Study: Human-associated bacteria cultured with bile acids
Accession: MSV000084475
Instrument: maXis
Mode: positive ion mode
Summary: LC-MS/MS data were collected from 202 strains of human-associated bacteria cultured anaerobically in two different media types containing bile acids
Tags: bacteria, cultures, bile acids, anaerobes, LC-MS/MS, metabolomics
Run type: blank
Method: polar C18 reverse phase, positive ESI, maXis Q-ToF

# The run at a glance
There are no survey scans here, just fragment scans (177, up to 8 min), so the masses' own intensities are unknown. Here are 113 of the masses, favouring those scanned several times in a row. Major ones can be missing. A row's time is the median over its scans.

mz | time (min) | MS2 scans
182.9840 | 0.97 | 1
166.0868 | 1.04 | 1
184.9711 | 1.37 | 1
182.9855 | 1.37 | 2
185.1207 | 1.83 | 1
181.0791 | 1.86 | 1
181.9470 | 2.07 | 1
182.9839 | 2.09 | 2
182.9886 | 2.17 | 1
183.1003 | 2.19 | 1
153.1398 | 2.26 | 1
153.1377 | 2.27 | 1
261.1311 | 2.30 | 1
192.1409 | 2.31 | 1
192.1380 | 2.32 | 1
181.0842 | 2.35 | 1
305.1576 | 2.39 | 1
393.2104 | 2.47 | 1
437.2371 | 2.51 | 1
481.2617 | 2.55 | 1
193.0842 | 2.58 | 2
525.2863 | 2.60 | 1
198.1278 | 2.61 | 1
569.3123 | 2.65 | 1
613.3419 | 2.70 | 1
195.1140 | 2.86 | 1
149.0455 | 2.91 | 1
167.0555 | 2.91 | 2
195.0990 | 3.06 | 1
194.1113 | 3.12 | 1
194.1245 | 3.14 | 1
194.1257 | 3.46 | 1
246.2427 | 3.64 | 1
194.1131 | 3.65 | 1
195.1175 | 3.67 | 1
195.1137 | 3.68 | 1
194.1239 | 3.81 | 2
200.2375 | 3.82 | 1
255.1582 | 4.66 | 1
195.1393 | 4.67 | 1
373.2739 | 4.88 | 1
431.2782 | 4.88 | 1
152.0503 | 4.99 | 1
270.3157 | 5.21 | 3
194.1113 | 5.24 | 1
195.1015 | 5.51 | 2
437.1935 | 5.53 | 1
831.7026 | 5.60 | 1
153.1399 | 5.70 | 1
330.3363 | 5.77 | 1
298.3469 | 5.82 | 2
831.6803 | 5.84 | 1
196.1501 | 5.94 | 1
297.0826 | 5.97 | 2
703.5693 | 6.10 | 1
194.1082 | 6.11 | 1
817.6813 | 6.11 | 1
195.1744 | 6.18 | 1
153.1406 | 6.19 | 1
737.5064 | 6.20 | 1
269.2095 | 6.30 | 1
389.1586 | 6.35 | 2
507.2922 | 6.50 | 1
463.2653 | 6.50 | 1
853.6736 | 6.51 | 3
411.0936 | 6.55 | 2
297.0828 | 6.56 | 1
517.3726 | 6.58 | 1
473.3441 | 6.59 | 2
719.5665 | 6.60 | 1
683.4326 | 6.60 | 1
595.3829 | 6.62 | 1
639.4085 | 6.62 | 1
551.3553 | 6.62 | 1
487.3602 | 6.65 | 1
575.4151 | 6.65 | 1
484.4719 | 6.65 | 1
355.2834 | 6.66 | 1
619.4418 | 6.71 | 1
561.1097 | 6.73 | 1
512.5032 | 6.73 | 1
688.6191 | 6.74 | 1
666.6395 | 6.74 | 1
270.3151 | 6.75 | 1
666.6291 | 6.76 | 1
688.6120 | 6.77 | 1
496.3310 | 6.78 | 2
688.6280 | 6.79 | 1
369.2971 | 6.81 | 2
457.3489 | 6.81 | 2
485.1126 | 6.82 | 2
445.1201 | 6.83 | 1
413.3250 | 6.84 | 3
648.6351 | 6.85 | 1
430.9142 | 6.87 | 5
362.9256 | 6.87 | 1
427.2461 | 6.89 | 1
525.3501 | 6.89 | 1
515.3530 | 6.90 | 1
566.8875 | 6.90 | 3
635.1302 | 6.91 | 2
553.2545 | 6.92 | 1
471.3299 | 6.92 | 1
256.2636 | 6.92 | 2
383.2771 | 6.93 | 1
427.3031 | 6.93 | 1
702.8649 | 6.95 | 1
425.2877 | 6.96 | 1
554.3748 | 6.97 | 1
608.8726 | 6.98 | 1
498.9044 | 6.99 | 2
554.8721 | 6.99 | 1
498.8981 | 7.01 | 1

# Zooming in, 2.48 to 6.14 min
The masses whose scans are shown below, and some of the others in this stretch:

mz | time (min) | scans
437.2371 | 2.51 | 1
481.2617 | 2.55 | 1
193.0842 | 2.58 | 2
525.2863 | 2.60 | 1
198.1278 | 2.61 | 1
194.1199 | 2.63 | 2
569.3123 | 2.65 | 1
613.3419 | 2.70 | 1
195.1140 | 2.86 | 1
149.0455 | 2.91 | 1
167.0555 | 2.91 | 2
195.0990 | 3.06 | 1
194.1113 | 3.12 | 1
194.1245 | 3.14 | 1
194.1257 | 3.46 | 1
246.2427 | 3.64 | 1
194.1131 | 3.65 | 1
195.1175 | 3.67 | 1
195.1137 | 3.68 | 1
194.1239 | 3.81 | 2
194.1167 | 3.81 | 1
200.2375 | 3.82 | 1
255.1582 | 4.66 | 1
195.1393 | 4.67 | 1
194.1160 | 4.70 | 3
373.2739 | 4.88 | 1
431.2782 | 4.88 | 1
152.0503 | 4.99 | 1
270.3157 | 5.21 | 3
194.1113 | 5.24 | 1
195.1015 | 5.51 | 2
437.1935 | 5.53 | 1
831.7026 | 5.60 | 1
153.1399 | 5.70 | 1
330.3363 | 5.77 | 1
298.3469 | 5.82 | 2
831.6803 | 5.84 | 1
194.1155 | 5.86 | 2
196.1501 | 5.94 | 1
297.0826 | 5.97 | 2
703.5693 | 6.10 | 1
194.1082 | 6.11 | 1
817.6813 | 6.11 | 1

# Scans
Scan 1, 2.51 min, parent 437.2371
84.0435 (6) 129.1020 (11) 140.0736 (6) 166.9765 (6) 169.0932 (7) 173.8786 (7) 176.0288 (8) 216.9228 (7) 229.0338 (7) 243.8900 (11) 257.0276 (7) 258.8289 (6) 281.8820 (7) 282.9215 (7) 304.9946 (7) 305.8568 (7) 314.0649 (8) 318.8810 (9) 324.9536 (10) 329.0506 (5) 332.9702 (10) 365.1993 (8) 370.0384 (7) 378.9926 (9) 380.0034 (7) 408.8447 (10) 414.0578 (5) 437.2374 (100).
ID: Composition C19H34N4NaO6+; not identified further. This ion alone may not settle the call.

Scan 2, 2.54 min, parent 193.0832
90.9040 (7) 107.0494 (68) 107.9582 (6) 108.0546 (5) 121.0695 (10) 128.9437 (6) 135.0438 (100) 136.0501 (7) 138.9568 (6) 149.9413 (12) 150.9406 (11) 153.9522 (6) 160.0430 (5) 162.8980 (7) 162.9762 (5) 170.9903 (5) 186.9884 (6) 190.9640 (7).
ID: Tentative composition C9H14NaO3+. This scan alone may not settle the call.

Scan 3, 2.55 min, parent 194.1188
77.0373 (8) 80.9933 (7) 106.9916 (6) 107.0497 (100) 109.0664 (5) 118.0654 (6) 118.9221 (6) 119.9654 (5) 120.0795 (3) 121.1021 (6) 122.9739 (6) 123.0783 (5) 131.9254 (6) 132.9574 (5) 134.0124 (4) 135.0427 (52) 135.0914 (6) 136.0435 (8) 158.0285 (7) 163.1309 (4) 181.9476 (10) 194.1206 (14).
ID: Tentative composition C11H16NO2+. This scan alone may not settle the call.
Peak assignments:
- 107.0497 C7H7O+ loss of C4H9NO
- 118.0654 C8H8N+ loss of C3H8O2
- 121.1021 C9H13+ loss of C2H3NO2

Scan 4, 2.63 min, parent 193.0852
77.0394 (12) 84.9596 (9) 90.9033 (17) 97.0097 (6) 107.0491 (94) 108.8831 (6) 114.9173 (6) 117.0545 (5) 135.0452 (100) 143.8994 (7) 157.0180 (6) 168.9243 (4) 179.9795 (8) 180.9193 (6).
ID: Composition C11H13O3+; not identified further. This scan alone may not settle the call.

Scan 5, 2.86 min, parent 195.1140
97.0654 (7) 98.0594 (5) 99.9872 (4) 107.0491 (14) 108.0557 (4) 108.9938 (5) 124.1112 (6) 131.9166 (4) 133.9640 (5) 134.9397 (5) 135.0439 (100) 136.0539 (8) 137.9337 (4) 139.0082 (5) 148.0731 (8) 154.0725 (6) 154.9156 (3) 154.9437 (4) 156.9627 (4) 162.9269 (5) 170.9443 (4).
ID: Tentative composition C10H15N2O2+. This scan alone may not settle the call.
Peak assignments:
- 97.0654 C6H9O+ loss of C4H6N2O
- 98.0594 C5H8NO+ loss of C5H7NO
- 107.0491 C7H7O+ loss of C3H8N2O
- 124.1112 C8H14N+ loss of C2HNO2
- 135.0439 C8H7O2+ loss of C2H8N2

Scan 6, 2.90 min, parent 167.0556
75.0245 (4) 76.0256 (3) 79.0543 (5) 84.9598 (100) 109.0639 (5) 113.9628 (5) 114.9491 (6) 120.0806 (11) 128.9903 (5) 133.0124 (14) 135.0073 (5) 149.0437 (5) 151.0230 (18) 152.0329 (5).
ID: Not annotated.

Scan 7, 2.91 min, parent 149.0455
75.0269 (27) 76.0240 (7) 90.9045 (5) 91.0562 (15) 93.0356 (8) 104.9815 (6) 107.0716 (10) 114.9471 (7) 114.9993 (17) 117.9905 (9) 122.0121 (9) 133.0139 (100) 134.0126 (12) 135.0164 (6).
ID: Likely formula C6H12S2 ([M+H]+, ion C6H13S2+). This scan alone may not settle the call.
Candidates for C6H12S2 [M+H]+, with the chance of each:
- Allyl propyl disulfide, C=CCSSCCC 0.09
- 1-Propenyl propyl disulfide, CC=CSSCCC 0.04
- 2,2-dimethyl-1,3-dithiane, CC1(C)SCCCS1 0.03
- none of these 0.84
Peak assignments:
- 75.0269 C3H7S+ loss of C3H6S
- 133.0139 C5H9S2+ loss of CH4

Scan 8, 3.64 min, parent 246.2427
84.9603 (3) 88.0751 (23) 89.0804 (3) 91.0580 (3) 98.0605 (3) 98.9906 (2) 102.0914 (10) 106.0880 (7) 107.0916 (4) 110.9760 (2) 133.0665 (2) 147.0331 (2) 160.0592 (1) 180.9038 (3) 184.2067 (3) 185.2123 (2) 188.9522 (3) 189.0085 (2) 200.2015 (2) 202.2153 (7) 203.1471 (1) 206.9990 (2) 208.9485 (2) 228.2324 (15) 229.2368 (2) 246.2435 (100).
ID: Likely formula C14H31NO2 ([M+H]+, ion C14H32NO2+). This scan alone may not settle the call.
Candidates, with the chance of each:
- 2-[decyl(2-hydroxyethyl)amino]ethanol, CCCCCCCCCCN(CCO)CCO as [M+H]+ 0.36
- Myristic acid, CCCCCCCCCCCCCC(=O)O as [M+NH4]+ 0.14
- none of these 0.50
Peak assignments:
- 88.0751 C4H10NO+ loss of C10H22O
- 102.0914 C5H12NO+ loss of C9H20O
- 184.2067 C12H26N+ loss of C2H6O2
- 200.2015 C12H26NO+ loss of C2H6O
- 202.2153 C12H28NO+ loss of C2H4O
- 228.2324 C14H30NO+ loss of H2O
- 246.2435 C14H32NO2+ precursor

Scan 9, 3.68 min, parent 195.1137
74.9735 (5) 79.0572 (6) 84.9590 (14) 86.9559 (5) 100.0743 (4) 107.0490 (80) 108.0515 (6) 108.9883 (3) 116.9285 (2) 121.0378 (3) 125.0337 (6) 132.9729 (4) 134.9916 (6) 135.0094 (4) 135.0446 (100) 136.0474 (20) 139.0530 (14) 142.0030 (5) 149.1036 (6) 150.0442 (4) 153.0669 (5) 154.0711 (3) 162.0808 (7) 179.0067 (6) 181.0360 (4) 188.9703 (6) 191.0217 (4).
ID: Composition C10H15N2O2+; not identified further. This scan alone may not settle the call.
Candidates for C10H14N2O2 [M+H]+, with the chance of each:
- 2-aminoethyl 4-(aminomethyl)benzoate, NCCOC(=O)c1ccc(CN)cc1 0.05
- N-(2-aminoethyl)-2-(4-hydroxyphenyl)acetamide, NCCNC(=O)Cc1ccc(O)cc1 0.03
- 4-[(2-aminoethylamino)methyl]benzoic acid, NCCNCc1ccc(C(=O)O)cc1 0.03
- none of these 0.89
Peak assignments:
- 107.0490 C7H7O+ loss of C3H8N2O
- 125.0337 C5H5N2O2+ loss of C5H10
- 135.0446 C8H7O2+ loss of C2H8N2

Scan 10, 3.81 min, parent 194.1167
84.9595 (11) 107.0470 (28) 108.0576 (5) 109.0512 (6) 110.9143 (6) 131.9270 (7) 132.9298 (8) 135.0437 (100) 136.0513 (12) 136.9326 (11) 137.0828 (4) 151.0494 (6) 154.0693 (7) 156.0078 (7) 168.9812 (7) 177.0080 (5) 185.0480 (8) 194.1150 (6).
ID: Composition C11H16NO2+; not identified further. This scan alone may not settle the call.
Candidates, with the chance of each:
- (4-carboxyphenyl)methyl-trimethylazanium, C[N+](C)(C)Cc1ccc(C(=O)O)cc1 as [M]+ 0.13
- 2-phenyl-2-(trimethylazaniumyl)acetate, C[N+](C)(C)C(C(=O)[O-])c1ccccc1 as [M+H]+ 0.03
- C[N+](C)(C)CC(=O)c1ccc(O)cc1 as [M]+ (in silico) 0.03
- none of these 0.81
Peak assignments:
- 135.0437 C8H7O2+ loss of C3H9N
- 136.0513 C8H8O2+•

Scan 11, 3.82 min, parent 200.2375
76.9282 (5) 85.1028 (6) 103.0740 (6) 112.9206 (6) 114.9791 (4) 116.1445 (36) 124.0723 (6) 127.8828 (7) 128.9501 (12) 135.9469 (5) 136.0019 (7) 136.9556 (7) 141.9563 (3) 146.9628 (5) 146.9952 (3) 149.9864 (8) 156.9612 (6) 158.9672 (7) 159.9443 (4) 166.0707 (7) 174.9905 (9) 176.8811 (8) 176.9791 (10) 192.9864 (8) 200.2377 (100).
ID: Composition C13H30N+; not identified further. This scan alone may not settle the call.

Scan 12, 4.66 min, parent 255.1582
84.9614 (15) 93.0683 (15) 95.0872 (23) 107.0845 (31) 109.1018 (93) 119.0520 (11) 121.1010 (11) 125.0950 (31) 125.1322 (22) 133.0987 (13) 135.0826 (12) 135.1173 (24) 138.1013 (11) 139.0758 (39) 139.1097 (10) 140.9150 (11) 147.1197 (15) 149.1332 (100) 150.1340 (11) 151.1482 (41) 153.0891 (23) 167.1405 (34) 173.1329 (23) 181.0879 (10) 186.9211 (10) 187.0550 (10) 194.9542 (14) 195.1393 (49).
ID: Tentative composition C14H23O4+. This scan alone may not settle the call.
Peak assignments:
- 107.0845 C8H11+ loss of C6H12O4
- 109.1018 C8H13+ loss of C6H10O4
- 121.1010 C9H13+ loss of C5H10O4
- 125.1322 C9H17+ loss of C5H6O4
- 135.1173 C10H15+ loss of C4H8O4
- 139.0758 C8H11O2+ loss of C6H12O2
- 149.1332 C11H17+ loss of C3H6O4
- 151.1482 C11H19+ loss of C3H4O4
- 173.1329 C13H17+

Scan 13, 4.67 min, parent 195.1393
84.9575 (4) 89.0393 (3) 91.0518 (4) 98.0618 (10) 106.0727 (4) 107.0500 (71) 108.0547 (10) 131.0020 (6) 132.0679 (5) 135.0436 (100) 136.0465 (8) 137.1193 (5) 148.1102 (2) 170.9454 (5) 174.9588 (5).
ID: Tentative composition C12H19O2+. This scan alone may not settle the call. Much of the strong signal is not assigned to this ion.

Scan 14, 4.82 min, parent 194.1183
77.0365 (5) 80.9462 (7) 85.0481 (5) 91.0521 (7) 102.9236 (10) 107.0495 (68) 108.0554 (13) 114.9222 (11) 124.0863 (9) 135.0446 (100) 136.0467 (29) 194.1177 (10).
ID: Composition C11H16NO2+; not identified further. This scan alone may not settle the call.
Candidates, with the chance of each:
- (4-carboxyphenyl)methyl-trimethylazanium, C[N+](C)(C)Cc1ccc(C(=O)O)cc1 as [M]+ 0.13
- 2-phenyl-2-(trimethylazaniumyl)acetate, C[N+](C)(C)C(C(=O)[O-])c1ccccc1 as [M+H]+ 0.03
- C[N+](C)(C)CC(=O)c1ccc(O)cc1 as [M]+ (in silico) 0.03
- none of these 0.81
Peak assignments:
- 107.0495 C7H7O+ loss of C4H9NO
- 135.0446 C8H7O2+ loss of C3H9N
- 194.1177 C11H16NO2+ precursor

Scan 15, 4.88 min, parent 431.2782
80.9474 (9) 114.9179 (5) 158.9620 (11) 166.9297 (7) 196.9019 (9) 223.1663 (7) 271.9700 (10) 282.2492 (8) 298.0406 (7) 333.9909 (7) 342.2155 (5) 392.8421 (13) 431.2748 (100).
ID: Composition C24H40NaO5+; not identified further. This scan alone may not settle the call.

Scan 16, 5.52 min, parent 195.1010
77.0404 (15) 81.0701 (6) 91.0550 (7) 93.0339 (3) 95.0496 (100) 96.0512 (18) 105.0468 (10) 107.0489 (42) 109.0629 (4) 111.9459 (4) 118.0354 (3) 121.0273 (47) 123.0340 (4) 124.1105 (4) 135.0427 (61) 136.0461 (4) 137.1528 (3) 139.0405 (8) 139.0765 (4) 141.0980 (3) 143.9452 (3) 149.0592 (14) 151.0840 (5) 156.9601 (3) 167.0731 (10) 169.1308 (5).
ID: Likely formula C11H14O3 ([M+H]+, ion C11H15O3+). This scan alone may not settle the call.
Candidates for C11H14O3 [M+H]+, with the chance of each:
- Butyl paraben, CCCCOC(=O)c1ccc(O)cc1 0.15
- Isobutyl 4-hydroxybenzoate, CC(C)COC(=O)c1ccc(O)cc1 0.05
- none of these 0.80
Peak assignments:
- 81.0701 C6H9+ loss of C5H6O3
- 91.0550 C7H7+ loss of C4H8O3
- 95.0496 C6H7O+ loss of C5H8O2
- 107.0489 C7H7O+ loss of C4H8O2
- 149.0592 C9H9O2+ loss of C2H6O

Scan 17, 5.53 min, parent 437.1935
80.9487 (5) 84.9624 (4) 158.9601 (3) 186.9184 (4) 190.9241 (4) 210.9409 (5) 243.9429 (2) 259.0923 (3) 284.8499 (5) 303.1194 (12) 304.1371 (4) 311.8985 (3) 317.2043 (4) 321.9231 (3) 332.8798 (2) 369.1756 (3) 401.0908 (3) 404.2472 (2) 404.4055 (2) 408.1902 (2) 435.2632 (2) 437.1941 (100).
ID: Tentative composition C24H30NaO6+. This scan alone may not settle the call.

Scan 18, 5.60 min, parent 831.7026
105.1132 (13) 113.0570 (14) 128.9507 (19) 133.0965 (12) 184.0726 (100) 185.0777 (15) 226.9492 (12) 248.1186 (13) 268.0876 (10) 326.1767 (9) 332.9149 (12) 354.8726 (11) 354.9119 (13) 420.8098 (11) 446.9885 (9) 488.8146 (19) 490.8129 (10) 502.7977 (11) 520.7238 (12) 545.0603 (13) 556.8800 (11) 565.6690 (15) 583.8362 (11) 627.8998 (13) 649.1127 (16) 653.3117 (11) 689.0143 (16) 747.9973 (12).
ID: Low-mass fragments fit 133.0965 C5H13N2O2+, 105.1132 C3H13N4+.

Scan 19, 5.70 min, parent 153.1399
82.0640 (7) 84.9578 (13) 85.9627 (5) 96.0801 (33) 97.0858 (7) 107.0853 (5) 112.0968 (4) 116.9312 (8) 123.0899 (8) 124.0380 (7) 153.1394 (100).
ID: Low-mass fragments fit 107.0853 C8H11+.

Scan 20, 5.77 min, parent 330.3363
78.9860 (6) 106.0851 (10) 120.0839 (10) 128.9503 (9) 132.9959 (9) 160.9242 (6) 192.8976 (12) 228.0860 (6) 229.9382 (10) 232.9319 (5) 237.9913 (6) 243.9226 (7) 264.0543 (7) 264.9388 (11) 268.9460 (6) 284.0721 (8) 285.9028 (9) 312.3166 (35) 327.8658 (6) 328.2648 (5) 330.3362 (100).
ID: Composition C20H44NO2+; not identified further. This scan alone may not settle the call.

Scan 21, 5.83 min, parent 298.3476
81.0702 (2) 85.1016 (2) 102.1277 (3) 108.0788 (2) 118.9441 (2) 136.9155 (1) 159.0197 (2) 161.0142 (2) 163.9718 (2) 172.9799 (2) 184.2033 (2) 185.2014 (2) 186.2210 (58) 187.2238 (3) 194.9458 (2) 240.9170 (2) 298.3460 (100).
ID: Composition C20H44N+; not identified further. This scan alone may not settle the call.
Peak assignments:
- 102.1277 C6H16N+ loss of C14H28
- 186.2210 C12H28N+ loss of C8H16
- 298.3460 C20H44N+ precursor

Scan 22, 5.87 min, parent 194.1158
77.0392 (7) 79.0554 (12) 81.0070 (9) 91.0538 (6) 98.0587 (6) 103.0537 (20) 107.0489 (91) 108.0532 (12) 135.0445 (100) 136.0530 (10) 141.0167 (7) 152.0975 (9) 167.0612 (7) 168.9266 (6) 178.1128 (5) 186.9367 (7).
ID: Low-mass fragments fit 103.0537 C8H7+, 91.0538 C7H7+.

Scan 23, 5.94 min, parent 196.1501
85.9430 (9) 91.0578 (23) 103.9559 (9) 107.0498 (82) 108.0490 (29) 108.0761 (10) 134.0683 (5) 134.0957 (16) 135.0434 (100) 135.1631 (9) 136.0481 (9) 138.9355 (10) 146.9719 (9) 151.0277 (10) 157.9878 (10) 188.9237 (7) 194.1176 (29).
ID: Not annotated.

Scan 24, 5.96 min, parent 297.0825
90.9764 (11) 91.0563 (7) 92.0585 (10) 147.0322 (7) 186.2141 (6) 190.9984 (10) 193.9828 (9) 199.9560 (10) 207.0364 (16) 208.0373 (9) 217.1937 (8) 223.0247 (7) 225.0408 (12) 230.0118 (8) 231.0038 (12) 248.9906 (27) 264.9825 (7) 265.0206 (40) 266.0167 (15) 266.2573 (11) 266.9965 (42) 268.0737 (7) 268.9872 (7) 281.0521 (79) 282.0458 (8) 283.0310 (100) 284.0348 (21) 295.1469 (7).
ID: Reads as siloxane background ion.

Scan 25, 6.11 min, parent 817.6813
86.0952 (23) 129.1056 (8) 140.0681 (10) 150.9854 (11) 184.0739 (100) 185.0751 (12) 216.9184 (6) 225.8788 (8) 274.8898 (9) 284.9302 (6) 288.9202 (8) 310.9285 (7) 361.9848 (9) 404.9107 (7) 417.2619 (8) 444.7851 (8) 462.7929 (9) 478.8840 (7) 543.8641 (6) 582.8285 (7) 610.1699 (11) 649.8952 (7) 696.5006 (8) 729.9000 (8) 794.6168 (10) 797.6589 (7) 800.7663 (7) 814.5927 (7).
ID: Likely formula C46H90NO7P ([M+NH4]+, ion C46H94N2O7P+).
Peak assignments:
- 184.0739 C5H15NO4P+

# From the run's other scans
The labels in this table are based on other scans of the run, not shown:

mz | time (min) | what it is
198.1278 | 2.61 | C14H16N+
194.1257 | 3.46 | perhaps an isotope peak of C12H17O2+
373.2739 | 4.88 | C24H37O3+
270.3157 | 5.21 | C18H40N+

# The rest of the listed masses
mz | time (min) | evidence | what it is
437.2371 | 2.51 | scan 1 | probably C19H34N4NaO6+
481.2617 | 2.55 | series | likely a PEG-type polymer or detergent, one of a series 44.026 Da apart in neutral mass
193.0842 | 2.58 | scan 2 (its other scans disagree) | tentatively C9H14NaO3+
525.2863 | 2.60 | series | likely a PEG-type polymer or detergent, one of a series 44.026 Da apart in neutral mass
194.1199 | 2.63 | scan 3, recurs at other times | tentatively C11H16NO2+ (perhaps background, or a peak's tail)
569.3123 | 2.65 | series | likely a PEG-type polymer or detergent, one of a series 44.026 Da apart in neutral mass
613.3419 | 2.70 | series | likely a PEG-type polymer or detergent, one of a series 44.026 Da apart in neutral mass
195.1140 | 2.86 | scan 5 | tentatively C10H15N2O2+
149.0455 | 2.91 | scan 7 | probably C6H12S2 [M+H]+
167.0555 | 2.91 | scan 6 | unlabelled
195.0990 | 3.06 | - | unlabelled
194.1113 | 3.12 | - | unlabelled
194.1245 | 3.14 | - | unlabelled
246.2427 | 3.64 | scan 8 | probably C14H31NO2 [M+H]+
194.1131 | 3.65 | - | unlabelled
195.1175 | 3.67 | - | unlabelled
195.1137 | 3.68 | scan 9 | probably C10H15N2O2+
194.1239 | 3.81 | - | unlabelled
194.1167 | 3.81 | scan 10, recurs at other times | probably C11H16NO2+ (perhaps background, or a peak's tail)
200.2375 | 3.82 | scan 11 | probably C13H30N+
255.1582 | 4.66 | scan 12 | tentatively C14H23O4+
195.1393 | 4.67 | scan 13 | tentatively C12H19O2+ (the spectrum may be mixed)
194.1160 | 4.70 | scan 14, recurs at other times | probably C11H16NO2+ (perhaps background, or a peak's tail)
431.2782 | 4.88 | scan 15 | probably C24H40NaO5+
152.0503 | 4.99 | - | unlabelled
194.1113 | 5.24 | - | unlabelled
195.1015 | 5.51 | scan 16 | probably C11H14O3 [M+H]+
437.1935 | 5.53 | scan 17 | tentatively C24H30NaO6+
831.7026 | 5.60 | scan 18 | unlabelled
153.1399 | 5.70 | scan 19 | unlabelled
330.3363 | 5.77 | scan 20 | probably C20H44NO2+
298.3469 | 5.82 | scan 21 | probably C20H44N+
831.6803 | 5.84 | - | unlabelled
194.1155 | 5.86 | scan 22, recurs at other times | unlabelled (perhaps background, or a peak's tail)
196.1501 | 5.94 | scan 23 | unlabelled
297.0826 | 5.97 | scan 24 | probably a siloxane background ion
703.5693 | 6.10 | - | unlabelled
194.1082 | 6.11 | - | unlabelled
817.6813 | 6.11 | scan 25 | probably C46H90NO7P [M+NH4]+